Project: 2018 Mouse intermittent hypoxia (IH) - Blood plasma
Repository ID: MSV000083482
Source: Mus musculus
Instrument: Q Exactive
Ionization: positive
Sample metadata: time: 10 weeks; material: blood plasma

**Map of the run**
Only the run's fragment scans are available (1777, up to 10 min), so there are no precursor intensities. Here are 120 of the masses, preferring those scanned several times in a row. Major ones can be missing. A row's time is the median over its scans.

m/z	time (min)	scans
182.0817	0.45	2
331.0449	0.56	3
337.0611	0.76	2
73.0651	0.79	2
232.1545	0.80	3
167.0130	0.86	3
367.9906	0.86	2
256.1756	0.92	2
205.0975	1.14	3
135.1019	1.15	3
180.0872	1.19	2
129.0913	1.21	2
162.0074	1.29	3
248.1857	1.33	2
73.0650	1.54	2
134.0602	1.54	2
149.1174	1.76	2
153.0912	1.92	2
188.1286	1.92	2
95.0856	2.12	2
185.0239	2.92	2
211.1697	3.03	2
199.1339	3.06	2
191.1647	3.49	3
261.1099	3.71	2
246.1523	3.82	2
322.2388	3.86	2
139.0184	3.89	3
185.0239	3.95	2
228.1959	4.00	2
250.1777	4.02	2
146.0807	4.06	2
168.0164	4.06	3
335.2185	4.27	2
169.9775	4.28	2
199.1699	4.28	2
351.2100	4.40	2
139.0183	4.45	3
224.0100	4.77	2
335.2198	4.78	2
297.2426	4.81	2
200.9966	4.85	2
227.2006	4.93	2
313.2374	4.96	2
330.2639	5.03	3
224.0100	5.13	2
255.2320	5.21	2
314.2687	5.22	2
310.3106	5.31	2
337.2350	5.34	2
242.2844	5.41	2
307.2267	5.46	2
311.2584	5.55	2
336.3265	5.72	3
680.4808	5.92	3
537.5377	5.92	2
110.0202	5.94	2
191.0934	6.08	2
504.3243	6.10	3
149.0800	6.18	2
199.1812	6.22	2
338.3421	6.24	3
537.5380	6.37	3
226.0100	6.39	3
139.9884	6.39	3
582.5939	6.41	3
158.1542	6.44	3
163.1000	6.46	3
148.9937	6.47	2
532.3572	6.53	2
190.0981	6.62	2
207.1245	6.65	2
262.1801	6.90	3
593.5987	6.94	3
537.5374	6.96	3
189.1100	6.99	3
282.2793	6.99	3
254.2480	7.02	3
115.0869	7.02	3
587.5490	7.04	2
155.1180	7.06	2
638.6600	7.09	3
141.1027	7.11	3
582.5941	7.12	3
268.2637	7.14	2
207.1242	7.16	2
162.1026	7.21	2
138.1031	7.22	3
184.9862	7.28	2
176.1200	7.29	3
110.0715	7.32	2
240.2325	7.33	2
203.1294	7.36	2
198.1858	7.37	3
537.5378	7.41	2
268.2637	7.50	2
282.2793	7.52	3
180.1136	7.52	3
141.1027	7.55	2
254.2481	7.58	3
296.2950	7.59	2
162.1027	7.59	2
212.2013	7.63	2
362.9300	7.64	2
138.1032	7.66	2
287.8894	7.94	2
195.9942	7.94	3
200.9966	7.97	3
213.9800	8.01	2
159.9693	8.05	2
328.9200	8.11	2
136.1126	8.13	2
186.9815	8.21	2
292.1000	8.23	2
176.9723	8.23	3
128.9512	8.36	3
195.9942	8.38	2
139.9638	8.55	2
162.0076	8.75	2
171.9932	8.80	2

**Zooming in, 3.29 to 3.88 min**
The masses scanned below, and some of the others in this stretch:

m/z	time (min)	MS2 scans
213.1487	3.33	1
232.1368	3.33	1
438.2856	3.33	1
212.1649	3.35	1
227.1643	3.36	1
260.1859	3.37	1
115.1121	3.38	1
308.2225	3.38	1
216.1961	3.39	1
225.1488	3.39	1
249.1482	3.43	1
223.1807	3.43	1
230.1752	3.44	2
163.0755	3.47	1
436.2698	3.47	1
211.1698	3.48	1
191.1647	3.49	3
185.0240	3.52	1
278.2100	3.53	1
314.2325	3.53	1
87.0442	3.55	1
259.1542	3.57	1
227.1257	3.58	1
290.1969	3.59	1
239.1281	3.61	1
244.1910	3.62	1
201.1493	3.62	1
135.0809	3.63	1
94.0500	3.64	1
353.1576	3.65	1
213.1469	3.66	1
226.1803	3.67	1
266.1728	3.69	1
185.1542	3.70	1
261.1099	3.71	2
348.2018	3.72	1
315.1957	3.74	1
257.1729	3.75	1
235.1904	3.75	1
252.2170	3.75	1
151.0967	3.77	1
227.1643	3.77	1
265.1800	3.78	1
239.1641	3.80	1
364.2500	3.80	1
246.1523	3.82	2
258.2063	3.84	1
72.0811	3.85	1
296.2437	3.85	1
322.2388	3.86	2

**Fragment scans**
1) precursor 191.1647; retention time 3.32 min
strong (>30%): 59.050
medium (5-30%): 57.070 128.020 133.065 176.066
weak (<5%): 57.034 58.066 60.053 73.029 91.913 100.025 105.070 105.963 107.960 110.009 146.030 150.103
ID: Likely formula C10H22O3 ([M+H]+, ion C10H23O3+). Estimated probability 0.89. Class: Organooxygen compounds.
Chance of each structure for C10H22O3 [M+H]+:
1-(1-butoxypropan-2-yloxy)propan-2-ol, CCCCOCC(C)OCC(C)O (0.27)
2-(2-butoxypropoxy)propan-1-ol, CCCCOC(C)COC(C)CO (0.05)
3-(3-butoxypropoxy)propan-1-ol, CCCCOCCCOCCCO (in silico) (0.03)
1-(2-butoxypropoxy)propan-2-ol, CCCCOC(C)COCC(C)O (0.03)
none of these (0.62)
Annotated peaks:
m/z 57.034 C3H5O+
m/z 57.070 C4H9+ loss of C6H14O3
m/z 59.050 C3H7O+ loss of C7H16O2

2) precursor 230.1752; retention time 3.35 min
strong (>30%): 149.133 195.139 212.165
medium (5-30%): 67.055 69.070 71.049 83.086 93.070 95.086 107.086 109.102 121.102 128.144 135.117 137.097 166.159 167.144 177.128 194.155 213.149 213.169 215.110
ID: Composition C12H24NO3+; not identified further. Estimated probability 1.00.
Annotated peaks:
m/z 67.055 C5H7+ loss of C7H17NO3
m/z 69.070 C5H9+ loss of C7H15NO3
m/z 71.049 C4H7O+ loss of C8H17NO2
m/z 83.086 C6H11+ loss of C6H13NO3
m/z 93.070 C7H9+
m/z 95.086 C7H11+ loss of C5H13NO3
m/z 107.086 C8H11+
m/z 109.102 C8H13+ loss of C4H11NO3
m/z 121.102 C9H13+
m/z 128.144 C8H18N+ loss of C4H6O3
m/z 135.117 C10H15+
m/z 137.097 C9H13O+
m/z 149.133 C11H17+
m/z 166.159 C11H20N+ loss of CH2O2 + H2O
m/z 167.144 C11H19O+ loss of CH5NO2
m/z 177.128 C12H17O+ loss of 2 H2O + NH3
m/z 194.155 C12H20NO+ loss of 2 H2O
m/z 195.139 C12H19O2+ loss of H2O + NH3
m/z 212.165 C12H22NO2+ loss of H2O
m/z 213.149 C12H21O3+ loss of NH3

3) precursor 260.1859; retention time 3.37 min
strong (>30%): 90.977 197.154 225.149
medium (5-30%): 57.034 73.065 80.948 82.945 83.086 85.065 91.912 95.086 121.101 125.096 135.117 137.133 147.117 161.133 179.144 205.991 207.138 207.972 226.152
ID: Likely formula C13H22O4 ([M+NH4]+, ion C13H26NO4+). Estimated probability 0.95.
Annotated peaks:
m/z 57.034 C3H5O+
m/z 73.065 C4H9O+ loss of C9H17NO3
m/z 83.086 C6H11+ loss of C7H15NO4
m/z 85.065 C5H9O+ loss of C8H17NO3
m/z 95.086 C7H11+ loss of C6H15NO4
m/z 121.101 C9H13+
m/z 125.096 C8H13O+ loss of C5H13NO3
m/z 135.117 C10H15+
m/z 137.133 C10H17+ loss of C3H9NO4
m/z 147.117 C11H15+
m/z 161.133 C12H17+
m/z 179.144 C12H19O+
m/z 197.154 C12H21O2+ loss of CH5NO2
m/z 207.138 C13H19O2+ loss of 2 H2O + NH3
m/z 225.149 C13H21O3+ loss of H2O + NH3

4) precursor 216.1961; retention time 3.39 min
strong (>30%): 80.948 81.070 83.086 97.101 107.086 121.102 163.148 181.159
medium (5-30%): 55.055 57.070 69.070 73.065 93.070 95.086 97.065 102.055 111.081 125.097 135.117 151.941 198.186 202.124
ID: Composition C12H26NO2+; not identified further. Estimated probability 1.00.
Annotated peaks:
m/z 55.055 C4H7+ loss of C8H19NO2
m/z 57.070 C4H9+ loss of C8H17NO2
m/z 69.070 C5H9+ loss of C7H17NO2
m/z 73.065 C4H9O+ loss of C8H17NO
m/z 81.070 C6H9+
m/z 83.086 C6H11+ loss of C6H15NO2
m/z 93.070 C7H9+
m/z 95.086 C7H11+
m/z 97.065 C6H9O+
m/z 97.101 C7H13+ loss of C5H13NO2
m/z 102.055 C4H8NO2+ loss of C8H18
m/z 107.086 C8H11+
m/z 111.081 C7H11O+
m/z 121.102 C9H13+
m/z 135.117 C10H15+
m/z 163.148 C12H19+ loss of 2 H2O + NH3
m/z 181.159 C12H21O+ loss of H2O + NH3
m/z 198.186 C12H24NO+ loss of H2O

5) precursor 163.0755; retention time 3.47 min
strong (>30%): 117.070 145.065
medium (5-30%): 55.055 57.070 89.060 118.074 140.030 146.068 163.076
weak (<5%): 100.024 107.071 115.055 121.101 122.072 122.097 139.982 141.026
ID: Likely formula C10H10O2 ([M+H]+, ion C10H11O2+). Estimated probability 0.95.
Annotated peaks:
m/z 55.055 C4H7+ loss of C6H4O2
m/z 115.055 C9H7+ loss of CH4O2
m/z 117.070 C9H9+ loss of CH2O2
m/z 145.065 C10H9O+ loss of H2O
m/z 163.076 C10H11O2+ precursor

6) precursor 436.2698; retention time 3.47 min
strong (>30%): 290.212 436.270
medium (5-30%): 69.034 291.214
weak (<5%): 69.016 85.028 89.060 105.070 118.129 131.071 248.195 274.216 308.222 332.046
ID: Composition C24H38NO6+; not identified further. Estimated probability 0.91.
Annotated peaks:
m/z 69.034 C4H5O+
m/z 85.028 C4H5O2+
m/z 131.071 C6H11O3+
m/z 274.216 C18H28NO+ loss of C6H10O5
m/z 290.212 C18H28NO2+ loss of C6H10O4
m/z 308.222 C18H30NO3+ loss of C6H8O3
m/z 436.270 C24H38NO6+ precursor

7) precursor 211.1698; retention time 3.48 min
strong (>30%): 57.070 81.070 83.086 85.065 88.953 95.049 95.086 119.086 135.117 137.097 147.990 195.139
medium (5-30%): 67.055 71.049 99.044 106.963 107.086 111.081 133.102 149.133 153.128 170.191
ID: Ion formula probably C13H23O2+. Estimated probability 0.73.
Annotated peaks:
m/z 57.070 C4H9+ loss of C9H14O2
m/z 67.055 C5H7+ loss of C8H16O2
m/z 71.049 C4H7O+ loss of C9H16O
m/z 81.070 C6H9+ loss of C7H14O2
m/z 83.086 C6H11+ loss of C7H12O2
m/z 85.065 C5H9O+ loss of C8H14O
m/z 95.049 C6H7O+ loss of C7H16O
m/z 95.086 C7H11+ loss of C6H12O2
m/z 99.044 C5H7O2+ loss of C8H16
m/z 107.086 C8H11+ loss of C5H12O2
m/z 111.081 C7H11O+ loss of C6H12O
m/z 133.102 C10H13+
m/z 135.117 C10H15+ loss of C3H8O2
m/z 137.097 C9H13O+ loss of C4H10O
m/z 149.133 C11H17+ loss of C2H6O2
m/z 153.128 C10H17O+ loss of C3H6O
m/z 195.139 C12H19O2+ loss of CH4

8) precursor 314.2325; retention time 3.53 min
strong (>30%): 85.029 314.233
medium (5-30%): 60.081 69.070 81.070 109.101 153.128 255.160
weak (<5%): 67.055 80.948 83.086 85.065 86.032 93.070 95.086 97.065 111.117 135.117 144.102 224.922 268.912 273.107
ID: Level 3: CAR 10:1 | C17H31NO4 | [M+H]+.
Annotated peaks:
m/z 60.081 C3H10N+
m/z 69.070 C5H9+
m/z 81.070 C6H9+
m/z 85.029 C4H5O2+
m/z 109.101 C8H13+
m/z 135.117 C10H15+ loss of C7H17NO4
m/z 153.128 C10H17O+ loss of C7H15NO3
m/z 255.160 C14H23O4+ loss of C3H9N
m/z 314.233 C17H32NO4+ precursor

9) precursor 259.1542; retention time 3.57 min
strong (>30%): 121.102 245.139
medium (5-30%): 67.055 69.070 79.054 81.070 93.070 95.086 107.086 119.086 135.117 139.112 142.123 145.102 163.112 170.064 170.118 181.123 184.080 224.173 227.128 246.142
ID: Likely formula C13H22O5 ([M+H]+, ion C13H23O5+). Estimated probability 0.92.
Annotated peaks:
m/z 67.055 C5H7+ loss of C8H16O5
m/z 69.070 C5H9+ loss of C8H14O5
m/z 79.054 C6H7+ loss of C7H16O5
m/z 81.070 C6H9+ loss of C7H14O5
m/z 93.070 C7H9+ loss of C6H14O5
m/z 95.086 C7H11+ loss of C6H12O5
m/z 107.086 C8H11+ loss of C5H12O5
m/z 119.086 C9H11+
m/z 121.102 C9H13+ loss of C4H10O5
m/z 135.117 C10H15+ loss of C3H8O5
m/z 139.112 C9H15O+ loss of C4H8O4
m/z 145.102 C11H13+
m/z 163.112 C11H15O+
m/z 181.123 C11H17O2+ loss of C2H6O3
m/z 227.128 C12H19O4+ loss of CH4O
m/z 245.139 C12H21O5+ loss of CH2

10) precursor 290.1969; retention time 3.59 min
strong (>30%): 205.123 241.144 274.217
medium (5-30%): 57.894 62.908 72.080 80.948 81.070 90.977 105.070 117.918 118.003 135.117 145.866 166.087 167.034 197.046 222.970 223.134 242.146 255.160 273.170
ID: Ion formula probably C14H28NO5+. Estimated probability 0.55.
Annotated peaks:
m/z 72.080 C4H10N+
m/z 81.070 C6H9+
m/z 105.070 C8H9+
m/z 135.117 C10H15+
m/z 205.123 C13H17O2+
m/z 223.134 C13H19O3+
m/z 241.144 C13H21O4+
m/z 255.160 C14H23O4+ loss of H2O + NH3
m/z 273.170 C14H25O5+ loss of NH3

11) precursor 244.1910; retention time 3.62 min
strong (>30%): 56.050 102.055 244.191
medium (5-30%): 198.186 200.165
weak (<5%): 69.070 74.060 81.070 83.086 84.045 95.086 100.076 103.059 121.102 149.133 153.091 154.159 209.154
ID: Likely formula C13H25NO3 ([M+H]+, ion C13H26NO3+). Estimated probability 0.75. Class: Carboxylic acids and derivatives.
Annotated peaks:
m/z 56.050 C3H6N+ loss of C10H20O3
m/z 74.060 C3H8NO+ loss of C10H18O2
m/z 102.055 C4H8NO2+ loss of C9H18O
m/z 198.186 C12H24NO+ loss of CH2O2
m/z 200.165 C11H22NO2+ loss of C2H4O
m/z 244.191 C13H26NO3+ precursor

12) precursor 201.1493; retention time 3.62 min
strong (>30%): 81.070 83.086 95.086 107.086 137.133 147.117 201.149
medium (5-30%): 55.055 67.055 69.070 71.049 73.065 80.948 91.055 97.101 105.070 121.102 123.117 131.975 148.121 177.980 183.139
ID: Level 3: related to the [M+H-H2O]+ ion of Brassylic acid, O=C(O)CCCCCCCCCCCC(=O)O, with -C2H2 (-26.0157 Da). Ion formula C11H21O3+. The link is tentative.
Annotated peaks:
m/z 55.055 C4H7+ loss of C7H14O3
m/z 67.055 C5H7+ loss of C6H14O3
m/z 69.070 C5H9+ loss of C6H12O3
m/z 71.049 C4H7O+ loss of C7H14O2
m/z 73.065 C4H9O+ loss of C7H12O2
m/z 81.070 C6H9+ loss of C5H12O3
m/z 83.086 C6H11+ loss of C5H10O3
m/z 91.055 C7H7+
m/z 95.086 C7H11+ loss of C4H10O3
m/z 97.101 C7H13+ loss of C4H8O3
m/z 105.070 C8H9+
m/z 107.086 C8H11+
m/z 121.102 C9H13+
m/z 123.117 C9H15+ loss of C2H6O3
m/z 137.133 C10H17+ loss of CH2O2 + H2O
m/z 147.117 C11H15+ loss of 3 H2O
m/z 183.139 C11H19O2+ loss of H2O
m/z 201.149 C11H21O3+ precursor

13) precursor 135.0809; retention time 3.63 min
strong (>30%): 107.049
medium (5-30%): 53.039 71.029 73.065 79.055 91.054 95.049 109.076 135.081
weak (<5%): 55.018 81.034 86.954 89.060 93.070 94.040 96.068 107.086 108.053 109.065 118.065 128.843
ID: Composition C9H11O+; not identified further. Estimated probability 1.00.
Annotated peaks:
m/z 53.039 C4H5+ loss of C5H6O
m/z 79.055 C6H7+ loss of C3H4O
m/z 91.054 C7H7+ loss of C2H4O
m/z 93.070 C7H9+ loss of C2H2O
m/z 95.049 C6H7O+ loss of C3H4
m/z 107.049 C7H7O+ loss of C2H4
m/z 107.086 C8H11+ loss of CO
m/z 135.081 C9H11O+ precursor

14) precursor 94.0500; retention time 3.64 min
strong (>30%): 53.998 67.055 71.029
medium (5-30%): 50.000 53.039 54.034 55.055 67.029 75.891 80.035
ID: No confident formula. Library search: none.

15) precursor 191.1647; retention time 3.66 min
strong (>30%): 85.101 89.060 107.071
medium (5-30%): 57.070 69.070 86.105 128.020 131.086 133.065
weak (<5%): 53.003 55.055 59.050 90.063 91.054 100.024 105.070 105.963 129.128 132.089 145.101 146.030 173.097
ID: Likely formula C10H22O3 ([M+H]+, ion C10H23O3+). Estimated probability 0.97. Class: Organooxygen compounds.
Chance of each structure for C10H22O3 [M+H]+:
2-[2-(4-methylpentoxy)ethoxy]ethanol, CC(C)CCCOCCOCCO (0.07)
2-[2-(Hexyloxy)ethoxy]ethanol, CCCCCCOCCOCCO (0.06)
none of these (0.87)
Annotated peaks:
m/z 57.070 C4H9+ loss of C6H14O3
m/z 69.070 C5H9+
m/z 85.101 C6H13+ loss of C4H10O3
m/z 89.060 C4H9O2+ loss of C6H14O
m/z 107.071 C4H11O3+ loss of C6H12

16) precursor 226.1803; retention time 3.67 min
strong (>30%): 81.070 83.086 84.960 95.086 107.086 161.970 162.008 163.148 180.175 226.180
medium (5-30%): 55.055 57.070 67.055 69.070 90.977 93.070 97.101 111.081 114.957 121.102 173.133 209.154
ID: Composition C13H24NO2+; not identified further. Estimated probability 1.00.
Chance of each structure:
13-amino-13-oxotridecanoic acid, NC(=O)CCCCCCCCCCCC(=O)O as [M+H-H2O]+ (in silico) (0.09)
azacyclotetradecane-2,14-dione, O=C1CCCCCCCCCCCC(=O)N1 as [M+H]+ (0.05)
none of these (0.86)
Annotated peaks:
m/z 55.055 C4H7+ loss of C9H17NO2
m/z 57.070 C4H9+ loss of C9H15NO2
m/z 67.055 C5H7+ loss of C8H17NO2
m/z 69.070 C5H9+ loss of C8H15NO2
m/z 81.070 C6H9+ loss of C7H15NO2
m/z 83.086 C6H11+ loss of C7H13NO2
m/z 93.070 C7H9+ loss of C6H15NO2
m/z 95.086 C7H11+ loss of C6H13NO2
m/z 97.101 C7H13+ loss of C6H11NO2
m/z 107.086 C8H11+ loss of C5H13NO2
m/z 111.081 C7H11O+ loss of C6H13NO
m/z 121.102 C9H13+ loss of C4H11NO2
m/z 163.148 C12H19+ loss of CH5NO2
m/z 173.133 C13H17+ loss of 2 H2O + NH3
m/z 180.175 C12H22N+ loss of CH2O2
m/z 209.154 C13H21O2+ loss of NH3
m/z 226.180 C13H24NO2+ precursor

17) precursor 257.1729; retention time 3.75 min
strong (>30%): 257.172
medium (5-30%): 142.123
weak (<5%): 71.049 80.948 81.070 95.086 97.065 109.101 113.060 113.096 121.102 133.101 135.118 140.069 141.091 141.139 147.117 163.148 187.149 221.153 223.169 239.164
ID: Composition C12H26NaO4+; not identified further. Another ion of the same compound would help confirm this.

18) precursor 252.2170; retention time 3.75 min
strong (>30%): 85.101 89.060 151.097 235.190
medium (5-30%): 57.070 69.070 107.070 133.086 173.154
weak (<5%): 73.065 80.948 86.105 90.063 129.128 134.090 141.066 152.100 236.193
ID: Likely formula C12H26O4 ([M+NH4]+, ion C12H30NO4+). Estimated probability 0.98. Class: Organooxygen compounds.
Chance of each structure for C12H26O4 [M+NH4]+:
2-[2-(2-hexoxyethoxy)ethoxy]ethanol, CCCCCCOCCOCCOCCO (0.43)
2-[2-[2-(4-methylpentoxy)ethoxy]ethoxy]ethanol, CC(C)CCCOCCOCCOCCO (0.16)
none of these (0.41)
Annotated peaks:
m/z 57.070 C4H9+
m/z 69.070 C5H9+
m/z 85.101 C6H13+
m/z 89.060 C4H9O2+
m/z 107.070 C4H11O3+ loss of C8H19NO
m/z 129.128 C8H17O+
m/z 133.086 C6H13O3+
m/z 151.097 C6H15O4+ loss of C6H15N
m/z 173.154 C10H21O2+
m/z 235.190 C12H27O4+ loss of NH3

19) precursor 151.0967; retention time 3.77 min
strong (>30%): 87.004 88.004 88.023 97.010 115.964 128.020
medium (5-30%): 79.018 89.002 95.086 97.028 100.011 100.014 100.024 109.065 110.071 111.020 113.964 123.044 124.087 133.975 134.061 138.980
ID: Composition C6H15O4+; not identified further. Much of the strong signal is not assigned to this ion.

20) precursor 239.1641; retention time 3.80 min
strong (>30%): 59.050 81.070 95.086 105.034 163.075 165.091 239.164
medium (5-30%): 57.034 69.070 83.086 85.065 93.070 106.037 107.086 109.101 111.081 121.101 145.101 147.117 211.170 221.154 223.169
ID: Composition C14H23O3+; not identified further. Estimated probability 0.99.
Annotated peaks:
m/z 57.034 C3H5O+ loss of C11H18O2
m/z 59.050 C3H7O+ loss of C11H16O2
m/z 69.070 C5H9+ loss of C9H14O3
m/z 81.070 C6H9+ loss of C8H14O3
m/z 83.086 C6H11+ loss of C8H12O3
m/z 85.065 C5H9O+ loss of C9H14O2
m/z 93.070 C7H9+ loss of C7H14O3
m/z 95.086 C7H11+ loss of C7H12O3
m/z 105.034 C7H5O+
m/z 107.086 C8H11+ loss of C6H12O3
m/z 109.101 C8H13+ loss of C6H10O3
m/z 111.081 C7H11O+ loss of C7H12O2
m/z 121.101 C9H13+ loss of C5H10O3
m/z 145.101 C11H13+
m/z 147.117 C11H15+ loss of C3H8O3
m/z 165.091 C10H13O2+ loss of C4H10O
m/z 211.170 C13H23O2+ loss of CO
m/z 221.154 C14H21O2+ loss of H2O
m/z 239.164 C14H23O3+ precursor

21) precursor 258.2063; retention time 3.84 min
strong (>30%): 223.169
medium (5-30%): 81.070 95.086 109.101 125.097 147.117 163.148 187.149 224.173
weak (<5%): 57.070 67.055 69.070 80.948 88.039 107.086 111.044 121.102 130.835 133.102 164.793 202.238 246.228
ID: Ion formula probably C14H28NO3+. Estimated probability 0.90.
Annotated peaks:
m/z 69.070 C5H9+ loss of C9H19NO3
m/z 81.070 C6H9+ loss of C8H19NO3
m/z 95.086 C7H11+ loss of C7H17NO3
m/z 107.086 C8H11+
m/z 109.101 C8H13+ loss of C6H15NO3
m/z 121.102 C9H13+
m/z 125.097 C8H13O+ loss of C6H15NO2
m/z 147.117 C11H15+
m/z 163.148 C12H19+
m/z 187.149 C14H19+
m/z 223.169 C14H23O2+ loss of H2O + NH3

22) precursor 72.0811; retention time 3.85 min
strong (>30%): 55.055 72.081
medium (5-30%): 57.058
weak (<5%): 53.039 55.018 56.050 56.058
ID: Ion formula probably C4H10N+. Estimated probability 0.87.
Annotated peaks:
m/z 55.055 C4H7+ loss of NH3
m/z 56.050 C3H6N+ loss of CH4
m/z 72.081 C4H10N+ precursor

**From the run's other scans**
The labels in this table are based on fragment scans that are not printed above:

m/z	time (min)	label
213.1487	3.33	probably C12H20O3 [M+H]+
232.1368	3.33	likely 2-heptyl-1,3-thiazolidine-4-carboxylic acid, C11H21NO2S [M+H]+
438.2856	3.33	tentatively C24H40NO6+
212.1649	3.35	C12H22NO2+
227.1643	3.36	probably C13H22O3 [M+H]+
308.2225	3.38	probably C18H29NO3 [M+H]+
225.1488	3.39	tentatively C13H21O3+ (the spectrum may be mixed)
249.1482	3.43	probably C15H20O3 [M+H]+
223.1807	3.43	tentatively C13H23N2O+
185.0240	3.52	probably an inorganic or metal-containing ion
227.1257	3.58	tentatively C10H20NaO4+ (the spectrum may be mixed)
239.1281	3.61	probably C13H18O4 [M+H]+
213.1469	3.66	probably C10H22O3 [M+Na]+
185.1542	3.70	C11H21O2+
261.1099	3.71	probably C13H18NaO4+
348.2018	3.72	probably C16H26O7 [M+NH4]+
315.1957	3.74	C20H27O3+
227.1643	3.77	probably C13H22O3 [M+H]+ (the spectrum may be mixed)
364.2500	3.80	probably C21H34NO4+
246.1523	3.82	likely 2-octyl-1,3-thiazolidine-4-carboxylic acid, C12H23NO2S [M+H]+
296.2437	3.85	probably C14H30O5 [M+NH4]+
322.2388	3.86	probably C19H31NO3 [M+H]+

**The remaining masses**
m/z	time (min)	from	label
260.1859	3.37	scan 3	probably C13H22O4 [M+NH4]+
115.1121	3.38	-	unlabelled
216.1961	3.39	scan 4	C12H26NO2+
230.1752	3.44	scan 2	C12H24NO3+
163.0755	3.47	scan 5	probably C10H10O2 [M+H]+
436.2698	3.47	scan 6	C24H38NO6+
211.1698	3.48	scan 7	tentatively C13H23O2+
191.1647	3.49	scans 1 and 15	probably C10H22O3 [M+H]+
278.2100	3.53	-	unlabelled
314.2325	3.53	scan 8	CAR 10:1, C17H31NO4 [M+H]+
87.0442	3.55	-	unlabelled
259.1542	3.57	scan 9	probably C13H22O5 [M+H]+
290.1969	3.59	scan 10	tentatively C14H28NO5+
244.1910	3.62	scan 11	probably C13H25NO3 [M+H]+
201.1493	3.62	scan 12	C11H21O3+
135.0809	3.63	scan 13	C9H11O+
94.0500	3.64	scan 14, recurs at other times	unlabelled (perhaps background, or a peak's tail)
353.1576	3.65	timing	probably [M+Na]+ of the molecule that gives 348.2018 (C16H26O7)
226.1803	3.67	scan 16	C13H24NO2+
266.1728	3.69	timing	probably [M+Na]+ of the molecule that gives 244.1910 (C13H25NO3)
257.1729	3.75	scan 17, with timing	probably [M+Na]+ of the molecule that gives 252.2170 (C12H26O4)
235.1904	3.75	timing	probably [M+H]+ of the molecule that gives 252.2170 (C12H26O4)
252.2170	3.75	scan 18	probably C12H26O4 [M+NH4]+
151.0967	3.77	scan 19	probably C6H15O4+ (the spectrum may be mixed)
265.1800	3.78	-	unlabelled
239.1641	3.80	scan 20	C14H23O3+
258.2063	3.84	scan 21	tentatively C14H28NO3+
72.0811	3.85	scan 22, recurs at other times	tentatively C4H10N+ (perhaps background, or a peak's tail)

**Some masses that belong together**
- At 3.62 min, 2 masses probably come from one molecule, C13H25NO3: 244.1910 [M+H]+ and 266.1728 [M+Na]+.
- At 3.72 min, 2 masses probably come from one molecule, C16H26O7: 348.2018 [M+NH4]+ and 353.1576 [M+Na]+.
- At 3.75 min, 3 masses probably come from one molecule, C12H26O4: 252.2170 [M+NH4]+, 235.1904 [M+H]+ and 257.1729 [M+Na]+.